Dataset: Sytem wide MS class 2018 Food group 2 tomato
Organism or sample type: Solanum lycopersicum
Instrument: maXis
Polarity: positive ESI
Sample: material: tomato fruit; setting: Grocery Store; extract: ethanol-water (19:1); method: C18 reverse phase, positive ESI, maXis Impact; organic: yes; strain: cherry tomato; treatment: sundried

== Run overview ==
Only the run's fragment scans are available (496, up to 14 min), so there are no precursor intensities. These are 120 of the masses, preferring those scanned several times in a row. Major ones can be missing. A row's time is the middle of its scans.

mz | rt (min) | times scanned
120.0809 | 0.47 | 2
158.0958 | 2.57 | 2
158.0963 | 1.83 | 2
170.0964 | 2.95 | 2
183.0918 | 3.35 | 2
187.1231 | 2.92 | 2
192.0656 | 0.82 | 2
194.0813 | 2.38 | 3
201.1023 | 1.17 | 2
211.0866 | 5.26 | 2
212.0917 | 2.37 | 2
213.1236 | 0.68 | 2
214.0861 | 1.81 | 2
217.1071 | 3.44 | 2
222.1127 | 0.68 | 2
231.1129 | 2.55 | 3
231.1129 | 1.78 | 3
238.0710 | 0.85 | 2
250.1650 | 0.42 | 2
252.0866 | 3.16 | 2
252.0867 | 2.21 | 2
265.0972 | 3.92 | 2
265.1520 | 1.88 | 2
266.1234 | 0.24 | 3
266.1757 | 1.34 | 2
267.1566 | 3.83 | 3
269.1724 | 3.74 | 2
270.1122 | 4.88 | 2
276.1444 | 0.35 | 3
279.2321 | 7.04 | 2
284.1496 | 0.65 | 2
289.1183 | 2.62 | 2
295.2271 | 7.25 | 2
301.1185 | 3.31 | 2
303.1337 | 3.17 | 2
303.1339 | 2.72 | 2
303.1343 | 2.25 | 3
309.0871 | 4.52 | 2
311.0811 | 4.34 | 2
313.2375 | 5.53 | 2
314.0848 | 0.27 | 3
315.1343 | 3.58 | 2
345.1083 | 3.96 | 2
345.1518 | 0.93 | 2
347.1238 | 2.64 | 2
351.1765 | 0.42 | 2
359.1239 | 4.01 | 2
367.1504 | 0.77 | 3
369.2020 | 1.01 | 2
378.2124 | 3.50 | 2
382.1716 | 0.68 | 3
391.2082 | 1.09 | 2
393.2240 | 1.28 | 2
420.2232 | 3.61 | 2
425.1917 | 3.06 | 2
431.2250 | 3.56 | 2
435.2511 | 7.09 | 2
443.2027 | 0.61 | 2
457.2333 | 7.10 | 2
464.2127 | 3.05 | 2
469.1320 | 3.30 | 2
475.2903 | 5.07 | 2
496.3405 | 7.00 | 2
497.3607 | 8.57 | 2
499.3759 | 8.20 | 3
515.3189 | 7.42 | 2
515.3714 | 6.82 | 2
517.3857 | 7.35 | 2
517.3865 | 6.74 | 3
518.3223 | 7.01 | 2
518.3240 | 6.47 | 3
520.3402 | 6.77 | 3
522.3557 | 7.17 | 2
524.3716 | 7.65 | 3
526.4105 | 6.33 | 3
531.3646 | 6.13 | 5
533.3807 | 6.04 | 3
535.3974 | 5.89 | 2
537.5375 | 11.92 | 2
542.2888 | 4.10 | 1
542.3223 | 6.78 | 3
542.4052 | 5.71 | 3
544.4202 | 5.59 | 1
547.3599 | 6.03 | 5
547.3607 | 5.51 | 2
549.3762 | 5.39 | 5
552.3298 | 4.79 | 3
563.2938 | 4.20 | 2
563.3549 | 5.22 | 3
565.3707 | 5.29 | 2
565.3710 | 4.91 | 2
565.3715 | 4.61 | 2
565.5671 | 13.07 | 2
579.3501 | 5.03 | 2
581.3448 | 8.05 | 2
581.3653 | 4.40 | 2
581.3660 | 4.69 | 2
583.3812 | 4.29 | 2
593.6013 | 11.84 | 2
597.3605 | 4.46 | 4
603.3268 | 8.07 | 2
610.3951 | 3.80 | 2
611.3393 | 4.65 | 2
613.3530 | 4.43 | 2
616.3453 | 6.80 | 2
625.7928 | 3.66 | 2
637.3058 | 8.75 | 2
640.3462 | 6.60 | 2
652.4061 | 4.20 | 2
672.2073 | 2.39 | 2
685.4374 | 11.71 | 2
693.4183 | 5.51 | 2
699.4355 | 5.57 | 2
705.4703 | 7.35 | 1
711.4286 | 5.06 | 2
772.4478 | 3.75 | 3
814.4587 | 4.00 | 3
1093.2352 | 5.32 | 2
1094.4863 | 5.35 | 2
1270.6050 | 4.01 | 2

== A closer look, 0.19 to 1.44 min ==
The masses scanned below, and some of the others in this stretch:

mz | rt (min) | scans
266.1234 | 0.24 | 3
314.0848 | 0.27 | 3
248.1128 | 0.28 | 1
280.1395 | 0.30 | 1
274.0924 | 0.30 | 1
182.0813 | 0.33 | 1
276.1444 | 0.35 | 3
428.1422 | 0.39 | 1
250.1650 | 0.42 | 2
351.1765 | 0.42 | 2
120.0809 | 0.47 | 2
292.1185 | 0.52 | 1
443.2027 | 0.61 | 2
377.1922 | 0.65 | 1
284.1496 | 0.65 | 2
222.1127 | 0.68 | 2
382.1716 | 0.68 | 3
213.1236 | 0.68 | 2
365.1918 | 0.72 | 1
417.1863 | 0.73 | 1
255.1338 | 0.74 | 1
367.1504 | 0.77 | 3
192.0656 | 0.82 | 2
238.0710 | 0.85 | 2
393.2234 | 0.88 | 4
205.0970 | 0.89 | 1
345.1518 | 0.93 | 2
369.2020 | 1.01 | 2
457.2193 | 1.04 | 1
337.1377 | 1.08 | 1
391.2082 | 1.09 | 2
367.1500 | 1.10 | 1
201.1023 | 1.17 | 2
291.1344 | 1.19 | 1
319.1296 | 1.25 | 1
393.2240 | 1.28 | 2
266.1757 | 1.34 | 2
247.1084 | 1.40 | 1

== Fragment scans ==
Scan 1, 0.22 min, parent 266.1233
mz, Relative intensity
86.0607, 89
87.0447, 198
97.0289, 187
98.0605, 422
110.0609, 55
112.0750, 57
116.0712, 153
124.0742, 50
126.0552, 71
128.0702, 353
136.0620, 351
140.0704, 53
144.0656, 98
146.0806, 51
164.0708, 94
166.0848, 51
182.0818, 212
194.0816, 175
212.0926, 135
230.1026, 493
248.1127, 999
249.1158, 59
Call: Composition C10H20NO7+; not identified further. (p = 1.00). Likely class: Carboxylic acids and derivatives.
Peaks: m/z 86.0607 C4H8NO+; m/z 87.0447 C4H7O2+; m/z 97.0289 C5H5O2+; m/z 98.0605 C5H8NO+; m/z 110.0609 C6H8NO+; m/z 112.0750 C6H10NO+; m/z 116.0712 C5H10NO2+; m/z 126.0552 C6H8NO2+; m/z 128.0702 C6H10NO2+; m/z 140.0704 C7H10NO2+; m/z 144.0656 C6H10NO3+; m/z 146.0806 C6H12NO3+; m/z 164.0708 C9H10NO2+; m/z 182.0818 C9H12NO3+; m/z 194.0816 C10H12NO3+; m/z 212.0926 C10H14NO4+ (3 H2O lost); m/z 230.1026 C10H16NO5+ (2 H2O lost); m/z 248.1127 C10H18NO6+ (H2O lost)

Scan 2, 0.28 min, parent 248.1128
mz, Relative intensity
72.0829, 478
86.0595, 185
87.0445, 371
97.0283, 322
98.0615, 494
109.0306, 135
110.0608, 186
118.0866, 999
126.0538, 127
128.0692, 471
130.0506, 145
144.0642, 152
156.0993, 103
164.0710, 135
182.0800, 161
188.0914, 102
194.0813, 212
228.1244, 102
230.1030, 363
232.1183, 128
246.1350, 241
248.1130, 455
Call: Composition C10H18NO6+; not identified further. (p = 0.99).
Peaks: m/z 86.0595 C4H8NO+; m/z 87.0445 C4H7O2+; m/z 97.0283 C5H5O2+; m/z 110.0608 C6H8NO+; m/z 118.0866 C5H12NO2+; m/z 130.0506 C5H8NO3+; m/z 164.0710 C9H10NO2+; m/z 188.0914 C8H14NO4+ (C2H4O2 lost); m/z 194.0813 C10H12NO3+ (3 H2O lost); m/z 230.1030 C10H16NO5+ (H2O lost); m/z 248.1130 C10H18NO6+ (precursor)

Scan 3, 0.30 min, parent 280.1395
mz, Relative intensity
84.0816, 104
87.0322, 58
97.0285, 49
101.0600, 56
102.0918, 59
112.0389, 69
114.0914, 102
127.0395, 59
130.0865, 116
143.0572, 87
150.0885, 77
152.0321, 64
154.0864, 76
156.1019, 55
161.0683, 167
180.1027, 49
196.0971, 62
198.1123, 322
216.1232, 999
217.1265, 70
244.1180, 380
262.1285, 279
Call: Level 3: related to the [M+H]+ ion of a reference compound, CC(C)(C)C(N)C(=O)OCC(=O)C(O)C(O)C(O)CO, with -CH2 (-14.0157 Da). Formula C11H21NO7, [M+H]+. The link is tentative.
Peaks: m/z 84.0816 C5H10N+; m/z 97.0285 C5H5O2+; m/z 102.0918 C5H12NO+; m/z 114.0914 C6H12NO+; m/z 130.0865 C6H12NO2+; m/z 154.0864 C8H12NO2+; m/z 156.1019 C8H14NO2+; m/z 196.0971 C10H14NO3+; m/z 198.1123 C10H16NO3+; m/z 216.1232 C10H18NO4+ (CH2O2 + H2O lost); m/z 244.1180 C11H18NO5+ (2 H2O lost); m/z 262.1285 C11H20NO6+ (H2O lost)

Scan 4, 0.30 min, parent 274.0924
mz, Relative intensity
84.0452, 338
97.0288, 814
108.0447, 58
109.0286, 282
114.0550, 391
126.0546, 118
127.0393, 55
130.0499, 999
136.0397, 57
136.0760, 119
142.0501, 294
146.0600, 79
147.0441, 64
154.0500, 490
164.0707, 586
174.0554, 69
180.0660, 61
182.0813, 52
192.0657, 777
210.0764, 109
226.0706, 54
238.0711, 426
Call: Likely formula C11H15NO7 ([M+H]+, ion C11H16NO7+). (p = 0.75). Likely class: Carboxylic acids and derivatives.
Peaks: m/z 84.0452 C4H6NO+; m/z 97.0288 C5H5O2+; m/z 108.0447 C6H6NO+; m/z 109.0286 C6H5O2+; m/z 114.0550 C5H8NO2+; m/z 126.0546 C6H8NO2+; m/z 127.0393 C6H7O3+; m/z 130.0499 C5H8NO3+; m/z 136.0397 C7H6NO2+; m/z 136.0760 C8H10NO+; m/z 142.0501 C6H8NO3+; m/z 146.0600 C9H8NO+; m/z 147.0441 C9H7O2+; m/z 154.0500 C7H8NO3+; m/z 164.0707 C9H10NO2+; m/z 174.0554 C10H8NO2+; m/z 180.0660 C9H10NO3+ (C2H6O4 lost); m/z 182.0813 C9H12NO3+ (C2H4O4 lost); m/z 192.0657 C10H10NO3+; m/z 210.0764 C10H12NO4+ (CH2O2 + H2O lost); m/z 226.0706 C10H12NO5+ (CH4O2 lost); m/z 238.0711 C11H12NO5+ (2 H2O lost)
Ranked candidates for C11H17NO8 [M+H-H2O]+: O=C(O)C1CCC(=O)N1CC1(O)OCC(O)C(O)C1O (8%); N-Fructosyl pyroglutamate, O=C(O)C1CCC(=O)N1CC1(O)OC(CO)C(O)C1O (7%); other (85%)

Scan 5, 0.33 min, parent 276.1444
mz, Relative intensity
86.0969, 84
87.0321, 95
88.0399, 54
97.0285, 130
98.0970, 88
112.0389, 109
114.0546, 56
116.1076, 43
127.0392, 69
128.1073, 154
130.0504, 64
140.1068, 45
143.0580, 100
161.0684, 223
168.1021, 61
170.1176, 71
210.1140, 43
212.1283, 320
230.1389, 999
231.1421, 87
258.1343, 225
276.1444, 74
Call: Composition C12H22NO6+; not identified further. (p = 1.00). Likely class: Carboxylic acids and derivatives.
Peaks: m/z 86.0969 C5H12N+; m/z 88.0399 C3H6NO2+; m/z 97.0285 C5H5O2+; m/z 98.0970 C6H12N+; m/z 112.0389 C5H6NO2+; m/z 114.0546 C5H8NO2+; m/z 116.1076 C6H14NO+; m/z 127.0392 C6H7O3+; m/z 128.1073 C7H14NO+; m/z 130.0504 C5H8NO3+; m/z 140.1068 C8H14NO+; m/z 168.1021 C9H14NO2+; m/z 170.1176 C9H16NO2+; m/z 212.1283 C11H18NO3+ (CH2O2 + H2O lost); m/z 230.1389 C11H20NO4+ (CH2O2 lost); m/z 258.1343 C12H20NO5+ (H2O lost); m/z 276.1444 C12H22NO6+ (precursor)

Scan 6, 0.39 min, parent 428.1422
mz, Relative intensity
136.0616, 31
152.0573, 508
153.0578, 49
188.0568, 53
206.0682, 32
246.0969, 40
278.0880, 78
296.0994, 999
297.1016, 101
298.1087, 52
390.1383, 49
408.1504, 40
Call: Likely formula C16H21N5O9 ([M+H]+, ion C16H22N5O9+). (p = 0.91). Likely class: Purine nucleosides.
Peaks: m/z 152.0573 C5H6N5O+; m/z 188.0568 C8H6N5O+; m/z 246.0969 C10H16NO6+; m/z 296.0994 C11H14N5O5+
Ranked candidates for C16H21N5O9 [M+H]+: O=C1OC(CO)C(O)CC1Nc1nc2c(ncn2C2OC(CO)C(O)C2O)c(=O)[nH]1 (18%); other (82%)

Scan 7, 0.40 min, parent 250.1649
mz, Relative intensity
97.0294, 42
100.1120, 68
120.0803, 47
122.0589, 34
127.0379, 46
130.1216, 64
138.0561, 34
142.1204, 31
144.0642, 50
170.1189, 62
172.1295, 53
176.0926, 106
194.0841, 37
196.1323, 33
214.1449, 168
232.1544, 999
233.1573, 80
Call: Likely formula C11H23NO5 ([M+H]+, ion C11H24NO5+). (p = 0.96). Likely class: Organooxygen compounds.
Peaks: m/z 100.1120 C6H14N+; m/z 120.0803 C8H10N+; m/z 176.0926 C7H14NO4+ (C4H10O lost); m/z 232.1544 C11H22NO4+ (H2O lost)
Ranked candidates for C11H23NO5 [M+H]+: 3,4,5,6-tetrahydroxy-2-(pentylamino)hexanal, CCCCCNC(C=O)C(O)C(O)C(O)CO (17%); CC(C)CCNC(C=O)C(O)C(O)C(O)CO (in silico) (6%); CC(C)CCNCC1OC(O)(CO)C(O)C1O (4%); other (73%)

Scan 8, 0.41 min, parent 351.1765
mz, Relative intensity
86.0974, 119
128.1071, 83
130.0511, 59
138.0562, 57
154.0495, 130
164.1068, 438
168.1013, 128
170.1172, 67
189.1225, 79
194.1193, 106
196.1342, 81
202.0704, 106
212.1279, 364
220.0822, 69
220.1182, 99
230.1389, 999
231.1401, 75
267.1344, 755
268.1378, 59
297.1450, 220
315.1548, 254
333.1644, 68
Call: Likely formula C14H26N2O8 ([M+H]+, ion C14H27N2O8+). (p = 0.99). Likely class: Carboxylic acids and derivatives.
Peaks: m/z 86.0974 C5H12N+; m/z 128.1071 C7H14NO+; m/z 154.0495 C7H8NO3+; m/z 164.1068 C10H14NO+; m/z 168.1013 C9H14NO2+; m/z 170.1172 C9H16NO2+; m/z 189.1225 C8H17N2O3+; m/z 196.1342 C11H18NO2+; m/z 202.0704 C8H12NO5+; m/z 212.1279 C11H18NO3+; m/z 220.0822 C8H14NO6+; m/z 220.1182 C9H18NO5+; m/z 230.1389 C11H20NO4+; m/z 267.1344 C13H19N2O4+; m/z 297.1450 C14H21N2O5+ (3 H2O lost); m/z 315.1548 C14H23N2O6+ (2 H2O lost); m/z 333.1644 C14H25N2O7+ (H2O lost)
Ranked candidates for C14H26N2O8 [M+H]+: CC(C)CC(NCC(=O)C(O)C(O)C(O)CO)C(=O)NCC(=O)O (in silico) (10%); CCC(C)C(NCC(=O)C(O)C(O)C(O)CO)C(=O)NCC(=O)O (in silico) (4%); other (86%)

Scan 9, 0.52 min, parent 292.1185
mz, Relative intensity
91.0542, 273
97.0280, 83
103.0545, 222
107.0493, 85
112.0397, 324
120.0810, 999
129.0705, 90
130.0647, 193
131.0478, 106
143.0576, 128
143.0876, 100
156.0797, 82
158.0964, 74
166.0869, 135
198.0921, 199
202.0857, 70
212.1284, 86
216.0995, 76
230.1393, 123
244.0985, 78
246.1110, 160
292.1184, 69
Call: Composition C15H18NO5+; not identified further. (p = 0.93). Likely class: Carboxylic acids and derivatives.
Peaks: m/z 91.0542 C7H7+; m/z 97.0280 C5H5O2+; m/z 103.0545 C8H7+; m/z 107.0493 C7H7O+; m/z 112.0397 C5H6NO2+; m/z 120.0810 C8H10N+; m/z 129.0705 C10H9+; m/z 130.0647 C9H8N+; m/z 158.0964 C11H12N+; m/z 166.0869 C9H12NO2+; m/z 198.0921 C13H12NO+ (C2H6O4 lost); m/z 202.0857 C12H12NO2+ (C3H6O3 lost); m/z 292.1184 C15H18NO5+ (precursor)

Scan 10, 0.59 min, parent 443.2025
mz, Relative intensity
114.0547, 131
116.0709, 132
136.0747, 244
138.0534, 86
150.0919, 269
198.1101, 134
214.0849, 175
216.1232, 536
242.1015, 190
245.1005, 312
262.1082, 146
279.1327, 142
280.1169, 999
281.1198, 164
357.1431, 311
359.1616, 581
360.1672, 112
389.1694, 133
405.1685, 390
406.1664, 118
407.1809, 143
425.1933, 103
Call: Ion formula probably C20H31N2O9+. (p = 0.72).
Peaks: m/z 114.0547 C5H8NO2+; m/z 116.0709 C5H10NO2+; m/z 136.0747 C8H10NO+; m/z 150.0919 C9H12NO+; m/z 216.1232 C10H18NO4+; m/z 242.1015 C11H16NO5+; m/z 262.1082 C14H16NO4+; m/z 280.1169 C14H18NO5+; m/z 357.1431 C19H21N2O5+; m/z 389.1694 C20H25N2O6+ (3 H2O lost); m/z 407.1809 C20H27N2O7+ (2 H2O lost); m/z 425.1933 C20H29N2O8+ (H2O lost)
Ranked candidates for C20H30N2O9 [M+H]+: CC(C)C(NC(=O)C(Cc1ccc(O)cc1)NCC(=O)C(O)C(O)C(O)CO)C(=O)O (in silico) (6%); CC(C)C(NC(=O)C(Cc1ccc(O)cc1)NCC1(O)OC(CO)C(O)C1O)C(=O)O (in silico) (5%); other (89%)

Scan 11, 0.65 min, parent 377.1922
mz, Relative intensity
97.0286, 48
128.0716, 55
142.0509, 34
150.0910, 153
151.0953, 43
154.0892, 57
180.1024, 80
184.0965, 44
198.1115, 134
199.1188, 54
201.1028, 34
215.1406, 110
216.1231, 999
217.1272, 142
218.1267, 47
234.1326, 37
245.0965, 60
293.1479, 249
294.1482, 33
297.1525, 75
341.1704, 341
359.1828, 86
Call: Likely formula C16H28N2O8 ([M+H]+, ion C16H29N2O8+). (p = 0.97). Likely class: Carboxylic acids and derivatives.
Peaks: m/z 97.0286 C5H5O2+; m/z 150.0910 C9H12NO+; m/z 180.1024 C10H14NO2+; m/z 184.0965 C9H14NO3+; m/z 198.1115 C10H16NO3+; m/z 216.1231 C10H18NO4+; m/z 341.1704 C16H25N2O6+ (2 H2O lost)
Ranked candidates for C16H28N2O8 [M+H]+: CC(C)C(NCC(=O)C(O)C(O)C(O)CO)C(=O)N1CCCC1C(=O)O (in silico) (14%); other (86%)

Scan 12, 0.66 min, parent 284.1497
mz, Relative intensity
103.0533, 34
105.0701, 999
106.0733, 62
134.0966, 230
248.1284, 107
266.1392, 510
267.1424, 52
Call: Likely formula C14H21NO5 ([M+H]+, ion C14H22NO5+). (p = 0.97).
Peaks: m/z 105.0701 C8H9+; m/z 134.0966 C9H12N+; m/z 248.1284 C14H18NO3+ (2 H2O lost); m/z 266.1392 C14H20NO4+ (H2O lost)
Ranked candidates for C14H21NO5 [M+H]+: 3,4,5,6-tetrahydroxy-2-(2-phenylethylamino)hexanal, O=CC(NCCc1ccccc1)C(O)C(O)C(O)CO (14%); OCC1OC(O)(CNCCc2ccccc2)C(O)C1O (in silico) (5%); OC1COC(O)(CNCCc2ccccc2)C(O)C1O (in silico) (5%); OCC1(O)OC(CNCCc2ccccc2)C(O)C1O (3%); other (73%)

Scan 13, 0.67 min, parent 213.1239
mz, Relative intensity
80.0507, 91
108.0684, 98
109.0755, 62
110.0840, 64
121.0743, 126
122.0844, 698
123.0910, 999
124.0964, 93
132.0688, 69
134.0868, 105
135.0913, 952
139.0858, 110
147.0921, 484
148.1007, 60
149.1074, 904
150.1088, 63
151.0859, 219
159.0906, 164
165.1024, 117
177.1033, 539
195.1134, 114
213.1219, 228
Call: Likely formula C10H16N2O3 ([M+H]+, ion C10H17N2O3+). (p = 0.99). Likely class: Diazines.
Peaks: m/z 109.0755 C6H9N2+; m/z 122.0844 C7H10N2+•; m/z 123.0910 C7H11N2+ (C3H6O3 lost); m/z 135.0913 C8H11N2+ (C2H6O3 lost); m/z 139.0858 C7H11N2O+ (C3H6O2 lost); m/z 147.0921 C9H11N2+; m/z 149.1074 C9H13N2+ (CH2O2 + H2O lost); m/z 151.0859 C8H11N2O+ (C2H6O2 lost); m/z 165.1024 C9H13N2O+ (CH4O2 lost); m/z 195.1134 C10H15N2O2+ (H2O lost); m/z 213.1219 C10H17N2O3+ (precursor)
Ranked candidates for C10H16N2O3 [M+H]+: 4-(5,6-dimethylpyrazin-2-yl)butane-1,2,3-triol, Cc1ncc(CC(O)C(O)CO)nc1C (13%); Cc1cnc(C)c(CC(O)C(O)CO)n1 (in silico) (6%); Cc1cnc(CC(O)C(O)CO)c(C)n1 (in silico) (3%); other (78%)

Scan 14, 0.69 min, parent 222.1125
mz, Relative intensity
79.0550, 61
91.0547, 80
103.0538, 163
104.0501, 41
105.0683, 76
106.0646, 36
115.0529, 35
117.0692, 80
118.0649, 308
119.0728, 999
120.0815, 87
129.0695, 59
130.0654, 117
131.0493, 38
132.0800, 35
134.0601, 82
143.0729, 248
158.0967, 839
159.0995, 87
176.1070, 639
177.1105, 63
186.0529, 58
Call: Tentatively 2-(2-oxopropylamino)-3-phenylpropanoic acid, CC(=O)CNC(Cc1ccccc1)C(=O)O (C12H15NO3, [M+H]+). (p = 0.63). Likely class: Carboxylic acids and derivatives.
Peaks: m/z 79.0550 C6H7+; m/z 91.0547 C7H7+; m/z 103.0538 C8H7+; m/z 104.0501 C7H6N+; m/z 117.0692 C9H9+; m/z 118.0649 C8H8N+; m/z 119.0728 C8H9N+•; m/z 120.0815 C8H10N+; m/z 129.0695 C10H9+ (C2H7NO3 lost); m/z 130.0654 C9H8N+ (C3H8O3 lost); m/z 134.0601 C8H8NO+ (C4H8O2 lost); m/z 143.0729 C10H9N+•; m/z 158.0967 C11H12N+ (CH2O2 + H2O lost); m/z 176.1070 C11H14NO+ (CH2O2 lost)
Ranked candidates for C12H15NO3 [M+H]+: 2-(2-oxopropylamino)-3-phenylpropanoic acid, CC(=O)CNC(Cc1ccccc1)C(=O)O (63%); other (37%)

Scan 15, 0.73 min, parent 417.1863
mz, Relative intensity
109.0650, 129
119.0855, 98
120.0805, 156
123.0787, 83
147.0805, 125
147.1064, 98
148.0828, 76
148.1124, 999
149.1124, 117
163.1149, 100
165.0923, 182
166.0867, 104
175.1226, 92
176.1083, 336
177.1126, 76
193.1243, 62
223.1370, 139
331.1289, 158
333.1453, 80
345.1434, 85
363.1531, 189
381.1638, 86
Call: Low-mass fragments fit 166.0867 C9H12NO2+, 148.1124 C10H14N+, 120.0805 C8H10N+, 119.0855 C9H11+, 109.0650 C7H9O+. Often a marker: 120.0805 (phenylalanine immonium); isomers are possible.

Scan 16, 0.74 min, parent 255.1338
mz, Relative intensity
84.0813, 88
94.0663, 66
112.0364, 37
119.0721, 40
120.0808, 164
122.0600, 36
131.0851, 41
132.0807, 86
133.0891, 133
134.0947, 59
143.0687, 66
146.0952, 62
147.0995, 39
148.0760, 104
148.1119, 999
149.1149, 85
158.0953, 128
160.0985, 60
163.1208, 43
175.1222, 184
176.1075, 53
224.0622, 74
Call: Likely formula C12H18N2O4 ([M+H]+, ion C12H19N2O4+). (p = 0.91).
Peaks: m/z 84.0813 C5H10N+; m/z 120.0808 C8H10N+; m/z 131.0851 C10H11+; m/z 132.0807 C9H10N+; m/z 133.0891 C9H11N+•; m/z 148.0760 C9H10NO+; m/z 148.1119 C10H14N+; m/z 175.1222 C11H15N2+ (CH4O4 lost); m/z 176.1075 C11H14NO+ (CH5NO3 lost)

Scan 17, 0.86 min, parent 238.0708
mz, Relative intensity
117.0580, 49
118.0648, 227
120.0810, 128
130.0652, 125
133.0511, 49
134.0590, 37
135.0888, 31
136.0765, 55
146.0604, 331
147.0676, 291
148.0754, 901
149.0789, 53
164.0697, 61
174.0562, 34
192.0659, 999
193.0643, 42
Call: Likely formula C11H11NO5 ([M+H]+, ion C11H12NO5+). (p = 0.98).
Peaks: m/z 118.0648 C8H8N+; m/z 120.0810 C8H10N+; m/z 130.0652 C9H8N+; m/z 136.0765 C8H10NO+; m/z 146.0604 C9H8NO+ (C2H4O4 lost); m/z 147.0676 C9H9NO+•; m/z 148.0754 C9H10NO+ (C2H2O4 lost); m/z 164.0697 C9H10NO2+ (C2H2O3 lost); m/z 192.0659 C10H10NO3+ (CH2O2 lost)
Ranked candidates for C11H11NO5 [M+H]+: O=C(O)CC1=C(c2ccoc2)CNC1C(=O)O (17%); other (83%)

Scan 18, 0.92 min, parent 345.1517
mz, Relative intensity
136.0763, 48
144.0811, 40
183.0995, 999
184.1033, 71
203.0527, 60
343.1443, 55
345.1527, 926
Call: Precursor loses C6H10O5 to 183.0995.

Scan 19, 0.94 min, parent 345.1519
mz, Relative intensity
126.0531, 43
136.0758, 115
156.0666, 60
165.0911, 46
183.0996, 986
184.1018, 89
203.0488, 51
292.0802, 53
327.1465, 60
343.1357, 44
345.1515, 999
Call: Precursor loses C6H10O5 to 183.0996. Low-mass fragments fit 136.0758 C8H10NO+.

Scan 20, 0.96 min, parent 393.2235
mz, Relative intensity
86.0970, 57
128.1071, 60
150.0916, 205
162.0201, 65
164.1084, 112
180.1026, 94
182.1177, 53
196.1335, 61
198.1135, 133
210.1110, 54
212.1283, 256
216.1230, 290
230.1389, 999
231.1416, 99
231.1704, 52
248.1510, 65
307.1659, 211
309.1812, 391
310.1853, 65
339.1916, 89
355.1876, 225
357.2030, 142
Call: Likely formula C17H32N2O8 ([M+H]+, ion C17H33N2O8+). (p = 0.93). Likely class: Carboxylic acids and derivatives.
Peaks: m/z 86.0970 C5H12N+; m/z 128.1071 C7H14NO+; m/z 150.0916 C9H12NO+; m/z 180.1026 C10H14NO2+; m/z 182.1177 C10H16NO2+; m/z 196.1335 C11H18NO2+; m/z 198.1135 C10H16NO3+; m/z 212.1283 C11H18NO3+; m/z 216.1230 C10H18NO4+; m/z 230.1389 C11H20NO4+; m/z 231.1704 C11H23N2O3+; m/z 307.1659 C16H23N2O4+; m/z 309.1812 C16H25N2O4+; m/z 339.1916 C17H27N2O5+ (3 H2O lost); m/z 357.2030 C17H29N2O6+ (2 H2O lost)

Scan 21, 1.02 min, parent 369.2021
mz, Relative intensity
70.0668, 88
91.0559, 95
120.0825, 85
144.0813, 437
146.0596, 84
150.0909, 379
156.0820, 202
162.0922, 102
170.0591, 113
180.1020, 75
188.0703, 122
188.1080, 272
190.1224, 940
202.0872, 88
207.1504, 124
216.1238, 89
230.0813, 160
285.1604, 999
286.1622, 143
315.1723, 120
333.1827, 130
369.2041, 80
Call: Likely formula C18H28N2O6 ([M+H]+, ion C18H29N2O6+). (p = 0.93).
Peaks: m/z 144.0813 C10H10N+; m/z 146.0596 C9H8NO+; m/z 150.0909 C9H12NO+; m/z 162.0922 C10H12NO+; m/z 180.1020 C10H14NO2+; m/z 188.0703 C11H10NO2+; m/z 190.1224 C12H16NO+; m/z 202.0872 C12H12NO2+; m/z 216.1238 C10H18NO4+; m/z 285.1604 C17H21N2O2+; m/z 369.2041 C18H29N2O6+ (precursor)
Ranked candidates for C18H28N2O6 [M+H]+: O=C(Cc1ccccc1)NCCCCNCC(=O)C(O)C(O)C(O)CO (in silico) (19%); other (81%)

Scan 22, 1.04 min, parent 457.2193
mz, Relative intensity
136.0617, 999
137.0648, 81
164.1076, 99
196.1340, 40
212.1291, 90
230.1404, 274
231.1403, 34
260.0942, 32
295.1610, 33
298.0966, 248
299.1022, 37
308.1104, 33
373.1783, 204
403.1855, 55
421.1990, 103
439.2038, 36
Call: Precursor loses 2 H2O to 421.1990. Low-mass fragments fit 164.1076 C10H14NO+, 136.0617 C5H6N5+. Often a marker: 136.0617 (protonated adenine); isomers are possible.

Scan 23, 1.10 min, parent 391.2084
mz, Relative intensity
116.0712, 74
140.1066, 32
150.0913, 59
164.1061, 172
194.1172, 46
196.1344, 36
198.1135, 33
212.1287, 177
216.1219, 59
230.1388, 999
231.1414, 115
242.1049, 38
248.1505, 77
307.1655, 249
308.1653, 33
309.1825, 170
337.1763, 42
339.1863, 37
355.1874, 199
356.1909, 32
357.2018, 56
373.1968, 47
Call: Likely formula C17H30N2O8 ([M+H]+, ion C17H31N2O8+). (p = 0.92). Likely class: Carboxylic acids and derivatives.
Peaks: m/z 116.0712 C5H10NO2+; m/z 150.0913 C9H12NO+; m/z 164.1061 C10H14NO+; m/z 194.1172 C11H16NO2+; m/z 212.1287 C11H18NO3+; m/z 230.1388 C11H20NO4+; m/z 307.1655 C16H23N2O4+; m/z 337.1763 C17H25N2O5+ (3 H2O lost); m/z 355.1874 C17H27N2O6+ (2 H2O lost); m/z 373.1968 C17H29N2O7+ (H2O lost)
Ranked candidates for C17H30N2O8 [M+H]+: CC(C)CC(NCC(=O)C(O)C(O)C(O)CO)C(=O)N1CCCC1C(=O)O (in silico) (17%); CCC(C)C(NCC(=O)C(O)C(O)C(O)CO)C(=O)N1CCCC1C(=O)O (in silico) (3%); other (80%)

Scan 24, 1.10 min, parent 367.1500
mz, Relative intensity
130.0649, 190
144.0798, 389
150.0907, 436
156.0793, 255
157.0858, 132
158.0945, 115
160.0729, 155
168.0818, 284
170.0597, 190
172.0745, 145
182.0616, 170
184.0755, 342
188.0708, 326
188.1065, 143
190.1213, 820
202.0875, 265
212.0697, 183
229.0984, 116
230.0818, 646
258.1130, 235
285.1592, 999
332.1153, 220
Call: Low-mass fragments fit 157.0858 C8H13O3+, 130.0649 C9H8N+. Often a marker: 130.0649 (indole methylene); isomers are possible.

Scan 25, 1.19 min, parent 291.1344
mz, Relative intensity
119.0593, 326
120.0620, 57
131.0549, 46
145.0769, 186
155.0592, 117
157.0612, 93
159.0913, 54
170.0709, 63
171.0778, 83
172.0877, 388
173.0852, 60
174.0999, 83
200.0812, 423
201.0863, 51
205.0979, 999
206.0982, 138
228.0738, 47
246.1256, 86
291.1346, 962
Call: Precursor loses C6H10O4 to 145.0769. Low-mass fragments fit 170.0709 C10H8N3+, 159.0913 C10H11N2+, 157.0612 C6H9N2O3+.

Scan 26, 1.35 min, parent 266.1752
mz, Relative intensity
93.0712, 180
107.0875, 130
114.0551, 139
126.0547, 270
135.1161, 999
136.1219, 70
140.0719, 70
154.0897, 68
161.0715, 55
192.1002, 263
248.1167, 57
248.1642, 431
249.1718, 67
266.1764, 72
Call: Likely formula C15H23NO3 ([M+H]+, ion C15H24NO3+). (p = 0.95).
Peaks: m/z 114.0551 C5H8NO2+; m/z 126.0547 C6H8NO2+; m/z 135.1161 C10H15+; m/z 248.1642 C15H22NO2+ (H2O lost); m/z 266.1764 C15H24NO3+ (precursor)

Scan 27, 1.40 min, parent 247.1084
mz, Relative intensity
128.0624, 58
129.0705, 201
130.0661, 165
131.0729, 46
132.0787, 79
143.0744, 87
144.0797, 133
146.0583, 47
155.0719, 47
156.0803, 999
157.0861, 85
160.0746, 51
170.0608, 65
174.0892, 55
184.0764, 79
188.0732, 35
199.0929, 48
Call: Likely formula C13H14N2O3 ([M+H]+, ion C13H15N2O3+). (p = 0.99).
Peaks: m/z 129.0705 C10H9+; m/z 130.0661 C9H8N+; m/z 156.0803 C11H10N+ (C2H5NO3 lost); m/z 170.0608 C11H8NO+ (C2H7NO2 lost); m/z 184.0764 C12H10NO+ (CH5NO2 lost)
Ranked candidates for C13H14N2O3 [M+H]+: O=C(O)C1Cc2c([nH]c3ccccc23)C(CO)N1 (38%); 3-(2-acetyl-1H-indol-3-yl)-2-aminopropanoic acid, CC(=O)c1[nH]c2ccccc2c1CC(N)C(=O)O (4%); 3-(3-acetylindol-3-yl)-2-aminopropanoic acid, CC(=O)C1(CC(N)C(=O)O)C=Nc2ccccc21 (3%); other (55%)

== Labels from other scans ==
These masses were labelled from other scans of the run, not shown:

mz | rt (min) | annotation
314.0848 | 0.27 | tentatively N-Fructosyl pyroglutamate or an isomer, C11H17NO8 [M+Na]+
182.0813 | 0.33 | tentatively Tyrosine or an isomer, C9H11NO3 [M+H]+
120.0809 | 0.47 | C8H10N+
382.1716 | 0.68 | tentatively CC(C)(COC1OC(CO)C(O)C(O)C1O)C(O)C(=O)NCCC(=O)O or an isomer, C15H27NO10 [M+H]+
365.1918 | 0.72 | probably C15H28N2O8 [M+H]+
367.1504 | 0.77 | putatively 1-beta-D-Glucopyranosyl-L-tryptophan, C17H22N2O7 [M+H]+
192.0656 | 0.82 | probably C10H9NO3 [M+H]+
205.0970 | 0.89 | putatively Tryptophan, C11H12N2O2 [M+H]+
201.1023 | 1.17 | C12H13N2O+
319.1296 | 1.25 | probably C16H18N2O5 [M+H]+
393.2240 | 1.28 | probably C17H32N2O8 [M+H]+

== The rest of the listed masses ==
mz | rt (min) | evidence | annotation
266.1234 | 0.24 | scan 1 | C10H20NO7+
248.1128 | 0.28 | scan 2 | C10H18NO6+
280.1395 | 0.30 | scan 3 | probably C11H21NO7 [M+H]+
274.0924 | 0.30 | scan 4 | probably C11H15NO7 [M+H]+
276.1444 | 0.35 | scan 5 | C12H22NO6+
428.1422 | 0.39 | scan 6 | probably C16H21N5O9 [M+H]+
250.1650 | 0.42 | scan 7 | probably C11H23NO5 [M+H]+
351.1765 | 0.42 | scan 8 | probably C14H26N2O8 [M+H]+
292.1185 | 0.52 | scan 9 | C15H18NO5+
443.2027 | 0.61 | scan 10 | tentatively C20H31N2O9+
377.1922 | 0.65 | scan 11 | probably C16H28N2O8 [M+H]+
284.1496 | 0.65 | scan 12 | probably C14H21NO5 [M+H]+
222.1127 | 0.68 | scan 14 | tentatively 2-(2-oxopropylamino)-3-phenylpropanoic acid, C12H15NO3 [M+H]+
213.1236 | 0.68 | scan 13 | probably C10H16N2O3 [M+H]+
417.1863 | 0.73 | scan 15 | unknown
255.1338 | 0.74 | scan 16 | probably C12H18N2O4 [M+H]+
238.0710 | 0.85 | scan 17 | probably C11H11NO5 [M+H]+
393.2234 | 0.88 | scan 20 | probably C17H32N2O8 [M+H]+
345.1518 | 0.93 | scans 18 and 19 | unknown
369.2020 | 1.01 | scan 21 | probably C18H28N2O6 [M+H]+
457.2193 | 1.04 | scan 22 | unknown
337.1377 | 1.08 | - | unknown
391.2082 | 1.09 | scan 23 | probably C17H30N2O8 [M+H]+
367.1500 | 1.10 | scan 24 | unknown
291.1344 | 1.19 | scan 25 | unknown
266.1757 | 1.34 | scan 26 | probably C15H23NO3 [M+H]+
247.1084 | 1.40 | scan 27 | probably C13H14N2O3 [M+H]+